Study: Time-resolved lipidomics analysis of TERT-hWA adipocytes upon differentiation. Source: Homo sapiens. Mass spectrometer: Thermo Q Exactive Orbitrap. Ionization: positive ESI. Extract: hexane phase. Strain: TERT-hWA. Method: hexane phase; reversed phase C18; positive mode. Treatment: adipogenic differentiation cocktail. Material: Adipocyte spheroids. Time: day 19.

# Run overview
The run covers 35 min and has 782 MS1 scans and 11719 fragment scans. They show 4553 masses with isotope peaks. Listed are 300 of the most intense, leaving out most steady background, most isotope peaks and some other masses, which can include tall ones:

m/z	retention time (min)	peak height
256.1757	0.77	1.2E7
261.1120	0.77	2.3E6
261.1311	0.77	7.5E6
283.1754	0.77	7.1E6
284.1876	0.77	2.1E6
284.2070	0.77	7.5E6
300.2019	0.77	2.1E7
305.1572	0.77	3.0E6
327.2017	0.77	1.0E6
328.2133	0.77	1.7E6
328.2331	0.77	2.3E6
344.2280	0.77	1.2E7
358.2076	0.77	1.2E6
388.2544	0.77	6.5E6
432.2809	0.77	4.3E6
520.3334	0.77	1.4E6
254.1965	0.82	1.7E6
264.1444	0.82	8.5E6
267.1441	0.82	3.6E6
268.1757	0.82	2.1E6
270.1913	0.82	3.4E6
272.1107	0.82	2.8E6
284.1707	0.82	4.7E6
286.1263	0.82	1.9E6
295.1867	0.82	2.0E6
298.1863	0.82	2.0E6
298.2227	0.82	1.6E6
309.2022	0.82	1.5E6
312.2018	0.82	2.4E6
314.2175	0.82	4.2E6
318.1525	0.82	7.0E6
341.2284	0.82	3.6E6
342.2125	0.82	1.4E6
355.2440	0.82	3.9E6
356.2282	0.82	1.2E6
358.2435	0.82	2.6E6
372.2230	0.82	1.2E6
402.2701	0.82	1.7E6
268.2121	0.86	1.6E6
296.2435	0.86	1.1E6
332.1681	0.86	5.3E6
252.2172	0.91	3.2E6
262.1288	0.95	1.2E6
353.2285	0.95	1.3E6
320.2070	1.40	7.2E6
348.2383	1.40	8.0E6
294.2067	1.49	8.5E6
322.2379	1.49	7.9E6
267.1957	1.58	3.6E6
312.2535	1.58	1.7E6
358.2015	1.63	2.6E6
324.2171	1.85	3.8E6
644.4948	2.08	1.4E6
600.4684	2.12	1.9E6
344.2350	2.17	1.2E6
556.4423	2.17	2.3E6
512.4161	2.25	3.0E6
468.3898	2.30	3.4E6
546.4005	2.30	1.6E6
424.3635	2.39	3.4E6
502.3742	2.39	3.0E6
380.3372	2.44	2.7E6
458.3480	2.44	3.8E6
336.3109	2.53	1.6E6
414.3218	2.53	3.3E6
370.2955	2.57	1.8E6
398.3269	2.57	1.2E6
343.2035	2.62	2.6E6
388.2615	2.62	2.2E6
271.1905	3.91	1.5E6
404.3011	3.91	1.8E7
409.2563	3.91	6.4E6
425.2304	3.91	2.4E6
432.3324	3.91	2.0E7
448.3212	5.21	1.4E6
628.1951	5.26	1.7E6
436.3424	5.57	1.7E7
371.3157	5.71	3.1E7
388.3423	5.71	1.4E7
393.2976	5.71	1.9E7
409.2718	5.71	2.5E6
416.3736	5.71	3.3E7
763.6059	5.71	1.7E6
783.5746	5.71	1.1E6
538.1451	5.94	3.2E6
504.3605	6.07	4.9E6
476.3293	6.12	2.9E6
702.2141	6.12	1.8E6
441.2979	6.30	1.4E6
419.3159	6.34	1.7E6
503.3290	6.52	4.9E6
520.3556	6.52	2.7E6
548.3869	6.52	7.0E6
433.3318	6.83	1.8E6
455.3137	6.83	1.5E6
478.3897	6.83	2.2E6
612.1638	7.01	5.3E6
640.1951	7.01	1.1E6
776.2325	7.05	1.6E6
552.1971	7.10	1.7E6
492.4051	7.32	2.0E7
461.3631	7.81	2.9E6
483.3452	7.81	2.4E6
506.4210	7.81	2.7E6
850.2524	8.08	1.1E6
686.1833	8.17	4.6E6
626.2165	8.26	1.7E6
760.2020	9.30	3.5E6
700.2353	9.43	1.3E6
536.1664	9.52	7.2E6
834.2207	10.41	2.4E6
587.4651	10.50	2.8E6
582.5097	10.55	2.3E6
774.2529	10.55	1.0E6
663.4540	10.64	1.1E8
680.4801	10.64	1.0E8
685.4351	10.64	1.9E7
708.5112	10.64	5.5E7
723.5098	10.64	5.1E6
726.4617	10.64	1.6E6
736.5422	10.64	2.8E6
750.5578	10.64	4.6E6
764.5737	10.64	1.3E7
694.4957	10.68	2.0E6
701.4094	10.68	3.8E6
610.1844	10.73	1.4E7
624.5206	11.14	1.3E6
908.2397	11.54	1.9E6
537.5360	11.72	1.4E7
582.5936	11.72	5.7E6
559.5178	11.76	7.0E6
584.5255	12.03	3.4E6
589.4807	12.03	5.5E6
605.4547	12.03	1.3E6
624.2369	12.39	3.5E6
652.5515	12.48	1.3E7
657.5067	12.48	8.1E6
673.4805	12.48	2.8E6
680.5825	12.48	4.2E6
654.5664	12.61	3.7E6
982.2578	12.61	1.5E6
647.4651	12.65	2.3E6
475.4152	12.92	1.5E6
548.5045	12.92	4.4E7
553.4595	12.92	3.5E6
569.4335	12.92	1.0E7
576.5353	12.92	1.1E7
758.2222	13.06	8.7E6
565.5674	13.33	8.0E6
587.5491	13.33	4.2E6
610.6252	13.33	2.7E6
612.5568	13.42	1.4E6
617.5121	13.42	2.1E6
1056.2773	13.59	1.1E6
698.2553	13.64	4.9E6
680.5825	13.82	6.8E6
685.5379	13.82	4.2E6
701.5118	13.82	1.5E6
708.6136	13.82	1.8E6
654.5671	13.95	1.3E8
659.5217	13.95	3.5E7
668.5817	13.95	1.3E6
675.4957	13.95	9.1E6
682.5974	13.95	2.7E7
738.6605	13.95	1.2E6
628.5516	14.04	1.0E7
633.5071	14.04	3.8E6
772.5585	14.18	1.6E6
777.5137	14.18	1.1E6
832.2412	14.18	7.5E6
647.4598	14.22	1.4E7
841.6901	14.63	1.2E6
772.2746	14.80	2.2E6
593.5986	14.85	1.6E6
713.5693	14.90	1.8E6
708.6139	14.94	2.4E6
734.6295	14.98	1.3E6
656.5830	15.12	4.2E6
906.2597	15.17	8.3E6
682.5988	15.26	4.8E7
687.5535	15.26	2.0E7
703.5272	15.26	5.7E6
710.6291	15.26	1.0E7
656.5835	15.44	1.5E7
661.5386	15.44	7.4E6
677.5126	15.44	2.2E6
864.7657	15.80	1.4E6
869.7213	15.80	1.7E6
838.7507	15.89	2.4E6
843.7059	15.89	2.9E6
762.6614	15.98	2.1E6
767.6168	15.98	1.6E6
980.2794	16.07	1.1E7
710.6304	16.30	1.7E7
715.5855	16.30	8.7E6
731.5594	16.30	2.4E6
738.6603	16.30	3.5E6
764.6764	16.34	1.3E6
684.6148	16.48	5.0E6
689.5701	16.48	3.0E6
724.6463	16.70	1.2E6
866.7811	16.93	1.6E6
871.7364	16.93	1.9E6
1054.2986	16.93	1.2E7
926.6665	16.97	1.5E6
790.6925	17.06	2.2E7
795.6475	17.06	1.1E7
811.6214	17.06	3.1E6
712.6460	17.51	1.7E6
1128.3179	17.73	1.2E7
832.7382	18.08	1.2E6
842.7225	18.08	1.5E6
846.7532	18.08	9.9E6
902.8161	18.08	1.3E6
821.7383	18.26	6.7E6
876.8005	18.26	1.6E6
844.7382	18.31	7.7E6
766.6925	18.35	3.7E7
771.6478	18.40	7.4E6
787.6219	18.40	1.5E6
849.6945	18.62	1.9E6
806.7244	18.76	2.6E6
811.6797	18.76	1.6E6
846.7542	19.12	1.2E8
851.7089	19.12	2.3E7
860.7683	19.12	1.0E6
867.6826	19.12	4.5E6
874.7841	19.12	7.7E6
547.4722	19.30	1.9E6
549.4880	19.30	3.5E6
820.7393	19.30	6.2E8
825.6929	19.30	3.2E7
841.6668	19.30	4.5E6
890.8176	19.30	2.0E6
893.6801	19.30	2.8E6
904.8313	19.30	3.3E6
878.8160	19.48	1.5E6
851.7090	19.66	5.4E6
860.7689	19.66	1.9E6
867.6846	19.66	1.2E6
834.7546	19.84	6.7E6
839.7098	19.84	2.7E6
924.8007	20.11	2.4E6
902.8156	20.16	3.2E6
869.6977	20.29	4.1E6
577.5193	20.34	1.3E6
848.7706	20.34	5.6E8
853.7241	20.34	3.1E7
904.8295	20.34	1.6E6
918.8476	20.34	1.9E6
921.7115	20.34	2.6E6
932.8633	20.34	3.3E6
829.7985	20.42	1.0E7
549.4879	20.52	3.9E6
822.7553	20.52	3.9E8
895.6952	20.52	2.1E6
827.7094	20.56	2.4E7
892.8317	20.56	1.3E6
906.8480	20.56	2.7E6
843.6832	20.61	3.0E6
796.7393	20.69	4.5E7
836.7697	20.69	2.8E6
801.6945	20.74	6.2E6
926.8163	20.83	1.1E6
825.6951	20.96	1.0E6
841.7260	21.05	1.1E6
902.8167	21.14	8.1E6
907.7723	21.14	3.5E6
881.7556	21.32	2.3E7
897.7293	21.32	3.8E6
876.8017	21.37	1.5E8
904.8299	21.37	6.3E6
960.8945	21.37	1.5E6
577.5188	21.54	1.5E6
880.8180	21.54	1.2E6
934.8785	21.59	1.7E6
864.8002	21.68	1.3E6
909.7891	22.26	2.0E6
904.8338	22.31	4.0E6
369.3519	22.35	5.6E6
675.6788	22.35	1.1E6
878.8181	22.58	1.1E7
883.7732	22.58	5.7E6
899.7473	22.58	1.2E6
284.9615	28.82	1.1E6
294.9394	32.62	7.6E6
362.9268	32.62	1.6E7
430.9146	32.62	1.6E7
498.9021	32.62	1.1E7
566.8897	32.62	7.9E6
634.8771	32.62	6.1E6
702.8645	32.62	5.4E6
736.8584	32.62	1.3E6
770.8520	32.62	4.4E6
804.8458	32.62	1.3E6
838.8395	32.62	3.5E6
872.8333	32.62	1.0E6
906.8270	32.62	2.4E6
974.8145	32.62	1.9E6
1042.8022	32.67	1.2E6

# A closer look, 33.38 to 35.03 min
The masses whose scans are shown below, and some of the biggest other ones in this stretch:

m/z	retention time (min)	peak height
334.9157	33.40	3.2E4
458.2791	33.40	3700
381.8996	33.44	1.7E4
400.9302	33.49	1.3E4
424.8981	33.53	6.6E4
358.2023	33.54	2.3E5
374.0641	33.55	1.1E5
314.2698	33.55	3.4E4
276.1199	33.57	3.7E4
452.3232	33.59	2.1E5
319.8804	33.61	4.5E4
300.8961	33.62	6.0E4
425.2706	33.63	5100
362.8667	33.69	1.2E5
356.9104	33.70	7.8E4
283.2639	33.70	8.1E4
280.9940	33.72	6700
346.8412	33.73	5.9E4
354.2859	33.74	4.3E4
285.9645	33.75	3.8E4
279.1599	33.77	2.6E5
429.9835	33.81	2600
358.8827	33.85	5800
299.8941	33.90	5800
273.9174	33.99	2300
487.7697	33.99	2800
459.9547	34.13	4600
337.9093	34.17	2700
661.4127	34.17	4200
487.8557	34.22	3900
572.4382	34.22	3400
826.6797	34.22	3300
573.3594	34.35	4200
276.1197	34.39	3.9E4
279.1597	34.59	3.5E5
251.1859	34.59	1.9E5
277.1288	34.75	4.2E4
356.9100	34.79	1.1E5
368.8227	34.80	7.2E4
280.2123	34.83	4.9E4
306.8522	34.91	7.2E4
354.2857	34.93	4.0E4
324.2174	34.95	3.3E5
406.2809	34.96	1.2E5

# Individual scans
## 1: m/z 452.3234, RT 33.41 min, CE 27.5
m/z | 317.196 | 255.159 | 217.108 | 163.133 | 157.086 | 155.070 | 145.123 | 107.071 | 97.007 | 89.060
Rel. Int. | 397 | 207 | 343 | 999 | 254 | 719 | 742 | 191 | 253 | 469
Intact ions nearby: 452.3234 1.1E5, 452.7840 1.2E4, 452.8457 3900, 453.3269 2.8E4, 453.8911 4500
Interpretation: [M+NH4]+ of C22H42O8; best candidate, uncertain: Bis[2-(2-butoxyethoxy)ethyl] hexandioate, CCCCOCCOCCOC(=O)CCCCC(=O)OCCOCCOCCCC. Confidence 0.68.
Peak assignments:
89.060 = C4H9O2+
107.071 = C4H11O3+
145.123 = C8H17O2+
155.070 = C8H11O3+
157.086 = C8H13O3+
163.133 = C8H19O3+
217.108 = C10H17O5+
Candidates for C22H42O8 [M+NH4]+, with the chance of each:
Bis[2-(2-butoxyethoxy)ethyl] hexandioate, CCCCOCCOCCOC(=O)CCCCC(=O)OCCOCCOCCCC (0.68)
other (0.32)

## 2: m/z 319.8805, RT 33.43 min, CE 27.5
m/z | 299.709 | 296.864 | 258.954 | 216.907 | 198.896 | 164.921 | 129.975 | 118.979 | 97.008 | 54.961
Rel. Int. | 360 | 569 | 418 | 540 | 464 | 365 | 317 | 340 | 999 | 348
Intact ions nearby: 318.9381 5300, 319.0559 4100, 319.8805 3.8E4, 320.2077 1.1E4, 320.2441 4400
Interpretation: Likely inorganic or metal-containing ion. Confidence 0.80.

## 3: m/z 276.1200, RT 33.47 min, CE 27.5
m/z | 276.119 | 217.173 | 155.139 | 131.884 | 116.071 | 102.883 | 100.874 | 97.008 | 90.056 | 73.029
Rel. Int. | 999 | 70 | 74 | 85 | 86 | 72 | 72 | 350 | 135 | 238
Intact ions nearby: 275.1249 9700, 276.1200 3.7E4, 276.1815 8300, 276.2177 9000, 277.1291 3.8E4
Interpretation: By mass alone: 116.071 C5H10NO2+, 90.056 C3H8NO2+, 73.029 C3H5O2+. Formula: undetermined. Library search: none. The spectrum may be mixed.

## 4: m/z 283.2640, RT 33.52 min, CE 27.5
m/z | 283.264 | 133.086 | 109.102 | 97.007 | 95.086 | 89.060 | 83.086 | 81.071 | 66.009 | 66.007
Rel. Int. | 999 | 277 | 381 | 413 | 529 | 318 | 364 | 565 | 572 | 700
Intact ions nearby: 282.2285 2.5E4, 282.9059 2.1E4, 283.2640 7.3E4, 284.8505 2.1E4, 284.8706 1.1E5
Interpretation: C18H35O2+; most likely C18H34O2 as [M+H]+. No structure assigned. Confidence 0.71.
Peak assignments:
81.071 = C6H9+
83.086 = C6H11+
95.086 = C7H11+ loss of C11H24O2
109.102 = C8H13+ loss of C10H22O2
283.264 = C18H35O2+ (precursor)

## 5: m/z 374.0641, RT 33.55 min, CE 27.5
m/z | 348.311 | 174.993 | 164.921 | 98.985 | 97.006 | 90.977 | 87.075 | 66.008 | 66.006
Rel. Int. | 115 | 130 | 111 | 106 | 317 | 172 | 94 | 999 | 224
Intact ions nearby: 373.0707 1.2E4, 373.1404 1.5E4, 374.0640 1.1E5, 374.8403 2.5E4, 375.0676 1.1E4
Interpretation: Likely inorganic or metal-containing ion. This scan alone may not settle the call. Confidence 0.78.

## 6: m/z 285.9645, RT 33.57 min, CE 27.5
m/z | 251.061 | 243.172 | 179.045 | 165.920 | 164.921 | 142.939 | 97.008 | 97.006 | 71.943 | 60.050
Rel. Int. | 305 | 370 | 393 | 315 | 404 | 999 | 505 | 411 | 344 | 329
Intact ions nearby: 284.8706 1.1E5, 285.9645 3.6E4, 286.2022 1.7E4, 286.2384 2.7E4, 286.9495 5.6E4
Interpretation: Likely inorganic or metal-containing ion. This scan alone may not settle the call. Confidence 0.78. The spectrum may be mixed.

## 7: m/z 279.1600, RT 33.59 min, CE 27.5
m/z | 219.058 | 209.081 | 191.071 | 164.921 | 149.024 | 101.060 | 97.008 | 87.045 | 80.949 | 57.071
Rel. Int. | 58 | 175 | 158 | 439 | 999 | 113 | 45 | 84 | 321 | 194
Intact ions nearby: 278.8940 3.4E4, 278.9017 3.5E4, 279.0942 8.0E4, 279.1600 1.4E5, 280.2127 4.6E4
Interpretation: Tentative composition C16H23O4+. Confidence 0.88. Likely class: Benzene and substituted derivatives. This scan alone may not settle the call. The spectrum may be mixed.
Peak assignments:
57.071 = C4H9+
87.045 = C4H7O2+ loss of C12H16O2
101.060 = C5H9O2+ loss of C11H14O2
149.024 = C8H5O3+ loss of C8H18O
191.071 = C11H11O3+ loss of C5H12O
209.081 = C11H13O4+ loss of C5H10
Candidates for C16H22O4 [M+H]+, with the chance of each:
Diisobutyl phthalate, CC(C)COC(=O)c1ccccc1C(=O)OCC(C)C (0.11)
O=C1CCC2(CC1)OOC1(O2)C2CC3CC(C2)CC1C3 (0.03)
other (0.86)

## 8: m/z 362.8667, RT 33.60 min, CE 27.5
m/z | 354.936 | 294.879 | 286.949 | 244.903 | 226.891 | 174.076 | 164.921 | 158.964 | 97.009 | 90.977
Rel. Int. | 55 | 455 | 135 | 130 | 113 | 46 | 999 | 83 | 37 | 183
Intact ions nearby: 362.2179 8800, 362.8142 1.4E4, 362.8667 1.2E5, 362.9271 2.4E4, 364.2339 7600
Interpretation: Likely inorganic or metal-containing ion. Confidence 0.80.

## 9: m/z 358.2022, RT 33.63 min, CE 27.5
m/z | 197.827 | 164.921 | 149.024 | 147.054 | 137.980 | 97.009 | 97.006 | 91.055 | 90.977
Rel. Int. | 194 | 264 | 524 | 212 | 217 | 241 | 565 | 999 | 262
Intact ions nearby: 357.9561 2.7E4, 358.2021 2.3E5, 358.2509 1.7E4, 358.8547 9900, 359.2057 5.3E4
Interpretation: Tentative composition C21H28NO4+.

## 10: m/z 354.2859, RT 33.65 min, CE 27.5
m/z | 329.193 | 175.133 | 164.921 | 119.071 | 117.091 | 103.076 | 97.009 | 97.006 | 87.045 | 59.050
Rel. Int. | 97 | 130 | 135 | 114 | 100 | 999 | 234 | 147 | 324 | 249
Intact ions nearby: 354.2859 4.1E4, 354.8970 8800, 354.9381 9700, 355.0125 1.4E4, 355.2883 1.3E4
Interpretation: [M+NH4]+ of C17H36O6; best candidate, uncertain: CCCCOCCOCCOCOCCOCCOCCCC. This scan alone may not settle the call. Confidence 0.56.
Peak assignments:
59.050 = C3H7O+
87.045 = C4H7O2+
103.076 = C5H11O2+
117.091 = C6H13O2+
119.071 = C5H11O3+
175.133 = C9H19O3+
Candidates for C17H36O6 [M+NH4]+, with the chance of each:
CCCCOCCOCCOCOCCOCCOCCCC (0.56)
other (0.44)

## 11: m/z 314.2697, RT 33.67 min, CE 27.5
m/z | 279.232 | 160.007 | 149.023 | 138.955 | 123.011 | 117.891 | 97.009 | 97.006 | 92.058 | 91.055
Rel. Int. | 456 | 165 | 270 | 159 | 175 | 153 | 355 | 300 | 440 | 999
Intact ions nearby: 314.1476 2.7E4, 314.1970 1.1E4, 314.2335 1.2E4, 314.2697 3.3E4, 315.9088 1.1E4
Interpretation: Tentatively the lipid FA 18:2;O (C18H32O3, [M+NH4]+). Some main peaks are unassigned, so the spectrum may be mixed. The spectrum may be mixed.

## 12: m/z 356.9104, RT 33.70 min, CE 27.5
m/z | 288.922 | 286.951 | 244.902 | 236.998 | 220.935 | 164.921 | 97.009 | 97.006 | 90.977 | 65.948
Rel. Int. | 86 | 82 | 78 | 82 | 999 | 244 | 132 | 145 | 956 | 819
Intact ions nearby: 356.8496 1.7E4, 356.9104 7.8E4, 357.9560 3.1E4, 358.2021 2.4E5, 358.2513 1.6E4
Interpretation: Likely inorganic or metal-containing ion. Confidence 0.80.

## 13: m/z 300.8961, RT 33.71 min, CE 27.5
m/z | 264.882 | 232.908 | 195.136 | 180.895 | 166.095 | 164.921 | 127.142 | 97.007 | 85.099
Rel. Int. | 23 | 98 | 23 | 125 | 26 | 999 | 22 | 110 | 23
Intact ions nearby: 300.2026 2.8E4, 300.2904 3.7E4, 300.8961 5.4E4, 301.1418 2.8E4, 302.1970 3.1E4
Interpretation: Likely inorganic or metal-containing ion. Confidence 0.80. The spectrum may be mixed.

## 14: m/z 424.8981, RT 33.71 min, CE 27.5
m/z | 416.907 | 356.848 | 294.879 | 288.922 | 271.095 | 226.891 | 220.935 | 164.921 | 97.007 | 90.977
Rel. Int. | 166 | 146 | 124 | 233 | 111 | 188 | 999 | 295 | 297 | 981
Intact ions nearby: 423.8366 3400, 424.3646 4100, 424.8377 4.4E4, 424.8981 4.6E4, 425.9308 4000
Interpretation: Likely inorganic or metal-containing ion. This scan alone may not settle the call. Confidence 0.78. The spectrum may be mixed.

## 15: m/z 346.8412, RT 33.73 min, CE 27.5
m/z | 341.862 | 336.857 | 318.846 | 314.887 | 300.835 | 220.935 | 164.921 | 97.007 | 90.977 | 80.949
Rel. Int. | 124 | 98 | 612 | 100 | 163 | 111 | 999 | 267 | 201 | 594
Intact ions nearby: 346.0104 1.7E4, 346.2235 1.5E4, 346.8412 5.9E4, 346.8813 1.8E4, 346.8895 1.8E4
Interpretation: Likely inorganic or metal-containing ion. Confidence 0.80.

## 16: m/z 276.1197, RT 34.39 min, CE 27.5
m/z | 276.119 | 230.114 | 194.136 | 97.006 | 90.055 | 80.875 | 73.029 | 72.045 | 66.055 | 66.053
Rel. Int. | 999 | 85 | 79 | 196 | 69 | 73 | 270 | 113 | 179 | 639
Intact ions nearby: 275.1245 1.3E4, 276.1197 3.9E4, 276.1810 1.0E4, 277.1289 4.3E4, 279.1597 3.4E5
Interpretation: By mass alone: 90.055 C3H8NO2+, 73.029 C3H5O2+, 72.045 C3H6NO+. Formula: undetermined. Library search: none. The spectrum may be mixed.

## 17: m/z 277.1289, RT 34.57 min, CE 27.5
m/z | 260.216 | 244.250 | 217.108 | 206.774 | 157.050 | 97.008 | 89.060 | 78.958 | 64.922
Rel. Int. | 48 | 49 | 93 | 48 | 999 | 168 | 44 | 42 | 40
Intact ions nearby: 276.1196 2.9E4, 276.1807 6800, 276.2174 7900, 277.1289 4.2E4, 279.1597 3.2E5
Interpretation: C12H20O7, seen as [M+H]+; assigned to Triethyl citrate, CCOC(=O)CC(O)(CC(=O)OCC)C(=O)OCC. Confidence 0.92. Likely class: Carboxylic acids and derivatives.
Peak assignments:
89.060 = C4H9O2+ loss of C8H12O5
157.050 = C7H9O4+ loss of C5H12O3
217.108 = C10H17O5+ loss of C2H4O2
Candidates for C12H20O7 [M+H]+, with the chance of each:
Triethyl citrate, CCOC(=O)CC(O)(CC(=O)OCC)C(=O)OCC (0.92)
other (0.08)

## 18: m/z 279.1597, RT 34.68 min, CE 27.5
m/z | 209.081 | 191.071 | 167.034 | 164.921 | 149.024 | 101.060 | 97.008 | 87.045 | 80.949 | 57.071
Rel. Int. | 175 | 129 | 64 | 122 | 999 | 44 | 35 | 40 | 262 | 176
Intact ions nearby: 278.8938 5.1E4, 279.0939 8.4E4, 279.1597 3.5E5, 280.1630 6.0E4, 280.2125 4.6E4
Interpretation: C16H23O4+; most likely C16H22O4 as [M+H]+. No structure assigned. Confidence 0.94. Likely class: Benzene and substituted derivatives.
Peak assignments:
57.071 = C4H9+
87.045 = C4H7O2+ loss of C12H16O2
101.060 = C5H9O2+ loss of C11H14O2
149.024 = C8H5O3+ loss of C8H18O
167.034 = C8H7O4+ loss of C8H16
191.071 = C11H11O3+ loss of C5H12O
209.081 = C11H13O4+ loss of C5H10
Candidates for C16H22O4 [M+H]+, with the chance of each:
2-O-pentan-2-yl 1-O-propyl benzene-1,2-dicarboxylate, CCCOC(=O)c1ccccc1C(=O)OC(C)CCC (0.05)
Dibutyl phthalate, CCCCOC(=O)c1ccccc1C(=O)OCCCC (0.04)
Diisobutyl phthalate, CC(C)COC(=O)c1ccccc1C(=O)OCC(C)C (0.03)
other (0.88)

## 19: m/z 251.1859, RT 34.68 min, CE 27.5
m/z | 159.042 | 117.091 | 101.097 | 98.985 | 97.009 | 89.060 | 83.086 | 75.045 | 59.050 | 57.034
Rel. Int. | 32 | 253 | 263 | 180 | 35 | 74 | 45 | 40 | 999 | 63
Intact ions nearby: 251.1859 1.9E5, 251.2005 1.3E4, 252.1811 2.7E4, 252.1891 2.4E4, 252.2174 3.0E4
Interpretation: C12H27O5+; most likely C12H26O5 as [M+H]+. No structure assigned. Confidence 0.97. Likely class: Organooxygen compounds.
Peak assignments:
57.034 = C3H5O+
59.050 = C3H7O+ loss of C9H20O4
75.045 = C3H7O2+ loss of C9H20O3
83.086 = C6H11+
89.060 = C4H9O2+ loss of C8H18O3
101.097 = C6H13O+ loss of C6H14O4
117.091 = C6H13O2+ loss of C6H14O3
Candidates for C12H26O5 [M+H]+, with the chance of each:
Tetrapropylene glycol, CC(O)COC(C)COC(C)COC(C)CO (0.31)
1-[2-[2-(2-hydroxypropoxy)propoxy]propoxy]propan-2-ol, CC(O)COCC(C)OCC(C)OCC(C)O (0.06)
3-[3-[3-(3-hydroxypropoxy)propoxy]propoxy]propan-1-ol, OCCCOCCCOCCCOCCCO (0.05)
CC(O)COC(C)COCC(C)OCC(C)O (0.03)
other (0.55)

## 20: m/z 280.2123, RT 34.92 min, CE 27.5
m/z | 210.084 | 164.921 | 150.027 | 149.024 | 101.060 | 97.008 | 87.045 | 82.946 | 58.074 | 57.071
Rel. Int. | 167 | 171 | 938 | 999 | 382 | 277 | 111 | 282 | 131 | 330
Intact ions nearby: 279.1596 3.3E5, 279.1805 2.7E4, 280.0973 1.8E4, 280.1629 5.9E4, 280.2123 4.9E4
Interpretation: Tentative composition C13H30NO5+. The spectrum may be mixed.

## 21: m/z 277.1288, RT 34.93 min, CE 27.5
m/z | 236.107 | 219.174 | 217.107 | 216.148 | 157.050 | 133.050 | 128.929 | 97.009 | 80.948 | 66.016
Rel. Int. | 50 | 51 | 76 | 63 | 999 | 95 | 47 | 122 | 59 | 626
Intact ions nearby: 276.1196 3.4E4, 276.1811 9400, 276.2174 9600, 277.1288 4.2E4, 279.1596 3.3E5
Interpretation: Likely Triethyl citrate, CCOC(=O)CC(O)(CC(=O)OCC)C(=O)OCC (C12H20O7, [M+H]+). Confidence 0.82. Likely class: Carboxylic acids and derivatives. This scan alone may not settle the call. The spectrum may be mixed.
Peak assignments:
133.050 = C5H9O4+ loss of C7H12O3
157.050 = C7H9O4+ loss of C5H12O3
Candidates for C12H20O7 [M+H]+, with the chance of each:
Triethyl citrate, CCOC(=O)CC(O)(CC(=O)OCC)C(=O)OCC (0.82)
other (0.18)

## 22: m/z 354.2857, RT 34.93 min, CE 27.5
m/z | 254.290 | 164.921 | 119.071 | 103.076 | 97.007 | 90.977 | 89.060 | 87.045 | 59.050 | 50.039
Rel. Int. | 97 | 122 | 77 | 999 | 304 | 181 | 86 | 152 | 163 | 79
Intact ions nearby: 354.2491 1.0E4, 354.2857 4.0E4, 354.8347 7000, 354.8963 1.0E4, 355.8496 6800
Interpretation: [M+NH4]+ of C17H36O6; best candidate, uncertain: CCCCOCCOCCOCOCCOCCOCCCC. This scan alone may not settle the call. Confidence 0.56.
Peak assignments:
59.050 = C3H7O+
87.045 = C4H7O2+
89.060 = C4H9O2+
103.076 = C5H11O2+
119.071 = C5H11O3+
Candidates for C17H36O6 [M+NH4]+, with the chance of each:
CCCCOCCOCCOCOCCOCCOCCCC (0.56)
other (0.44)

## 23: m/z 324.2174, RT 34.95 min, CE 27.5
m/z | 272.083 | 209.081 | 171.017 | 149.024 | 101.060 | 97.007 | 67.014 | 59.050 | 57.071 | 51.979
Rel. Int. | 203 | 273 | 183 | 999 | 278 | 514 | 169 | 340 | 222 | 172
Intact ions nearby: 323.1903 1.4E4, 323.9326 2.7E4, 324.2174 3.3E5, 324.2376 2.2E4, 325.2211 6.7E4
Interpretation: Ion formula C18H30NO4+; adduct and structure open. This scan alone may not settle the call. Confidence 0.91.
Peak assignments:
57.071 = C4H9+
59.050 = C3H7O+
101.060 = C5H9O2+
149.024 = C8H5O3+
209.081 = C11H13O4+ loss of C7H17N
Candidates for C18H26O4 [M+NH4]+, with the chance of each:
2-O-heptyl 1-O-propyl benzene-1,2-dicarboxylate, CCCCCCCOC(=O)c1ccccc1C(=O)OCCC (0.09)
4-O-heptyl 1-O-propyl benzene-1,4-dicarboxylate, CCCCCCCOC(=O)c1ccc(C(=O)OCCC)cc1 (0.04)
CCCOC(=O)c1ccccc1C(=O)OC(C(C)C)C(C)C (0.03)
other (0.84)

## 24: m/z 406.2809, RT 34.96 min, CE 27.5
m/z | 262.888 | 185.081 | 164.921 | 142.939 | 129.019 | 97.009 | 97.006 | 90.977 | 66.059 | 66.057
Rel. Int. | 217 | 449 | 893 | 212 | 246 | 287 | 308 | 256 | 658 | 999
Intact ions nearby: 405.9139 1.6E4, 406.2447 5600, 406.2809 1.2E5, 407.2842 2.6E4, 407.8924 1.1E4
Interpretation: Tentative composition C20H40NO7+. The call may need more than this one scan. Some main peaks are unassigned, so the spectrum may be mixed.

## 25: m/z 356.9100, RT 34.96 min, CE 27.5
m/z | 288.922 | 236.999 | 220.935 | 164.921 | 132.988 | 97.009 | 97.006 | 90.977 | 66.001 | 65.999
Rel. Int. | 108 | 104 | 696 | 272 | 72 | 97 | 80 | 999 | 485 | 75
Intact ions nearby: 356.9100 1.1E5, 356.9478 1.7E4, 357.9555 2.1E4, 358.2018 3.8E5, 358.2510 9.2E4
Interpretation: Likely inorganic or metal-containing ion. Confidence 0.80.

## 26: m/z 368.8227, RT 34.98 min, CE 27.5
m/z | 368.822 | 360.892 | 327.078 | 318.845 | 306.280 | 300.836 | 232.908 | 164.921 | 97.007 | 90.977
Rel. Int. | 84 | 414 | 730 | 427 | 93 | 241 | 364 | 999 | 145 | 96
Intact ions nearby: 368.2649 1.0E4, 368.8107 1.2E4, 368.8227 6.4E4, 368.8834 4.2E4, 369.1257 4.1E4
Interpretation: Likely inorganic or metal-containing ion. Confidence 0.80. The spectrum may be mixed.

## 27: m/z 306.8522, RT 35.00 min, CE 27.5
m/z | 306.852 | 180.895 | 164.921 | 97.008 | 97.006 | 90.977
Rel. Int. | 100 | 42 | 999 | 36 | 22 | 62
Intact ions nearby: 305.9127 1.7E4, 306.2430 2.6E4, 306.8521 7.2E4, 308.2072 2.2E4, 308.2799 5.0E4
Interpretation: Likely inorganic or metal-containing ion. Confidence 0.80.

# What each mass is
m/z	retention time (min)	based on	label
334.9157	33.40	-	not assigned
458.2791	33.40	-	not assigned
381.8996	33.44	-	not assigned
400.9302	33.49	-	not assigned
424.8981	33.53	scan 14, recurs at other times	probably an inorganic or metal-containing ion (perhaps background, or a peak's tail)
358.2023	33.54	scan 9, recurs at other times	tentatively C21H28NO4+ (perhaps background, or a peak's tail)
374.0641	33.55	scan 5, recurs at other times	probably an inorganic or metal-containing ion (perhaps background, or a peak's tail)
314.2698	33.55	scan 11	tentatively FA 18:2;O, C18H32O3 [M+NH4]+ (the spectrum may be mixed)
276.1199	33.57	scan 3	not assigned
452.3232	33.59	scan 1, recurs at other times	tentatively Bis[2-(2-butoxyethoxy)ethyl] hexandioate, C22H42O8 [M+NH4]+, usually a lab contaminant (perhaps background, or a peak's tail)
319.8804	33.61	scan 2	probably an inorganic or metal-containing ion
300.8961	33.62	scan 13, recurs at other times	probably an inorganic or metal-containing ion (perhaps background, or a peak's tail)
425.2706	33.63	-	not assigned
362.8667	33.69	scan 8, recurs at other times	probably an inorganic or metal-containing ion (perhaps background, or a peak's tail)
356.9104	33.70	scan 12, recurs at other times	probably an inorganic or metal-containing ion (perhaps background, or a peak's tail)
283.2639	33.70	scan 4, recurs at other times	probably C18H34O2 [M+H]+ (perhaps background, or a peak's tail)
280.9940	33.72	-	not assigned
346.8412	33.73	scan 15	probably an inorganic or metal-containing ion
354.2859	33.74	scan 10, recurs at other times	tentatively CCCCOCCOCCOCOCCOCCOCCCC, C17H36O6 [M+NH4]+, usually a lab contaminant (perhaps background, or a peak's tail)
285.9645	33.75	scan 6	probably an inorganic or metal-containing ion
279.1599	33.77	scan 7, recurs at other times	tentatively C16H23O4+ (the spectrum may be mixed) (perhaps background, or a peak's tail)
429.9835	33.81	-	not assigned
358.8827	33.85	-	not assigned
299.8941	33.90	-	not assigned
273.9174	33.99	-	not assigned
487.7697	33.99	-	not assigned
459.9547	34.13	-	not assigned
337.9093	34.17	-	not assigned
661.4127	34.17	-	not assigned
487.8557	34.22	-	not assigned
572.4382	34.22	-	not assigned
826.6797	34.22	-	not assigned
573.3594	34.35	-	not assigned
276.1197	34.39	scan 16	not assigned
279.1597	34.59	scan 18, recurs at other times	probably C16H22O4 [M+H]+ (perhaps background, or a peak's tail)
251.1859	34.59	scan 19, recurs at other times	probably C12H26O5 [M+H]+ (perhaps background, or a peak's tail)
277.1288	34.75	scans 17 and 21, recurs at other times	Triethyl citrate, C12H20O7 [M+H]+, usually a lab contaminant (perhaps background, or a peak's tail)
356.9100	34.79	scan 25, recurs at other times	probably an inorganic or metal-containing ion (perhaps background, or a peak's tail)
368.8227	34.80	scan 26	probably an inorganic or metal-containing ion
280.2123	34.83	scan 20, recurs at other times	tentatively C13H30NO5+ (the spectrum may be mixed) (perhaps background, or a peak's tail)
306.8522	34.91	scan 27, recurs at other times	probably an inorganic or metal-containing ion (perhaps background, or a peak's tail)
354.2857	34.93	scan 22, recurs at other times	tentatively CCCCOCCOCCOCOCCOCCOCCCC, C17H36O6 [M+NH4]+, usually a lab contaminant (perhaps background, or a peak's tail)
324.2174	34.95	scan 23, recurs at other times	probably C18H30NO4+ (perhaps background, or a peak's tail)
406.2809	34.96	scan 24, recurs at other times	tentatively C20H40NO7+ (the spectrum may be mixed) (perhaps background, or a peak's tail)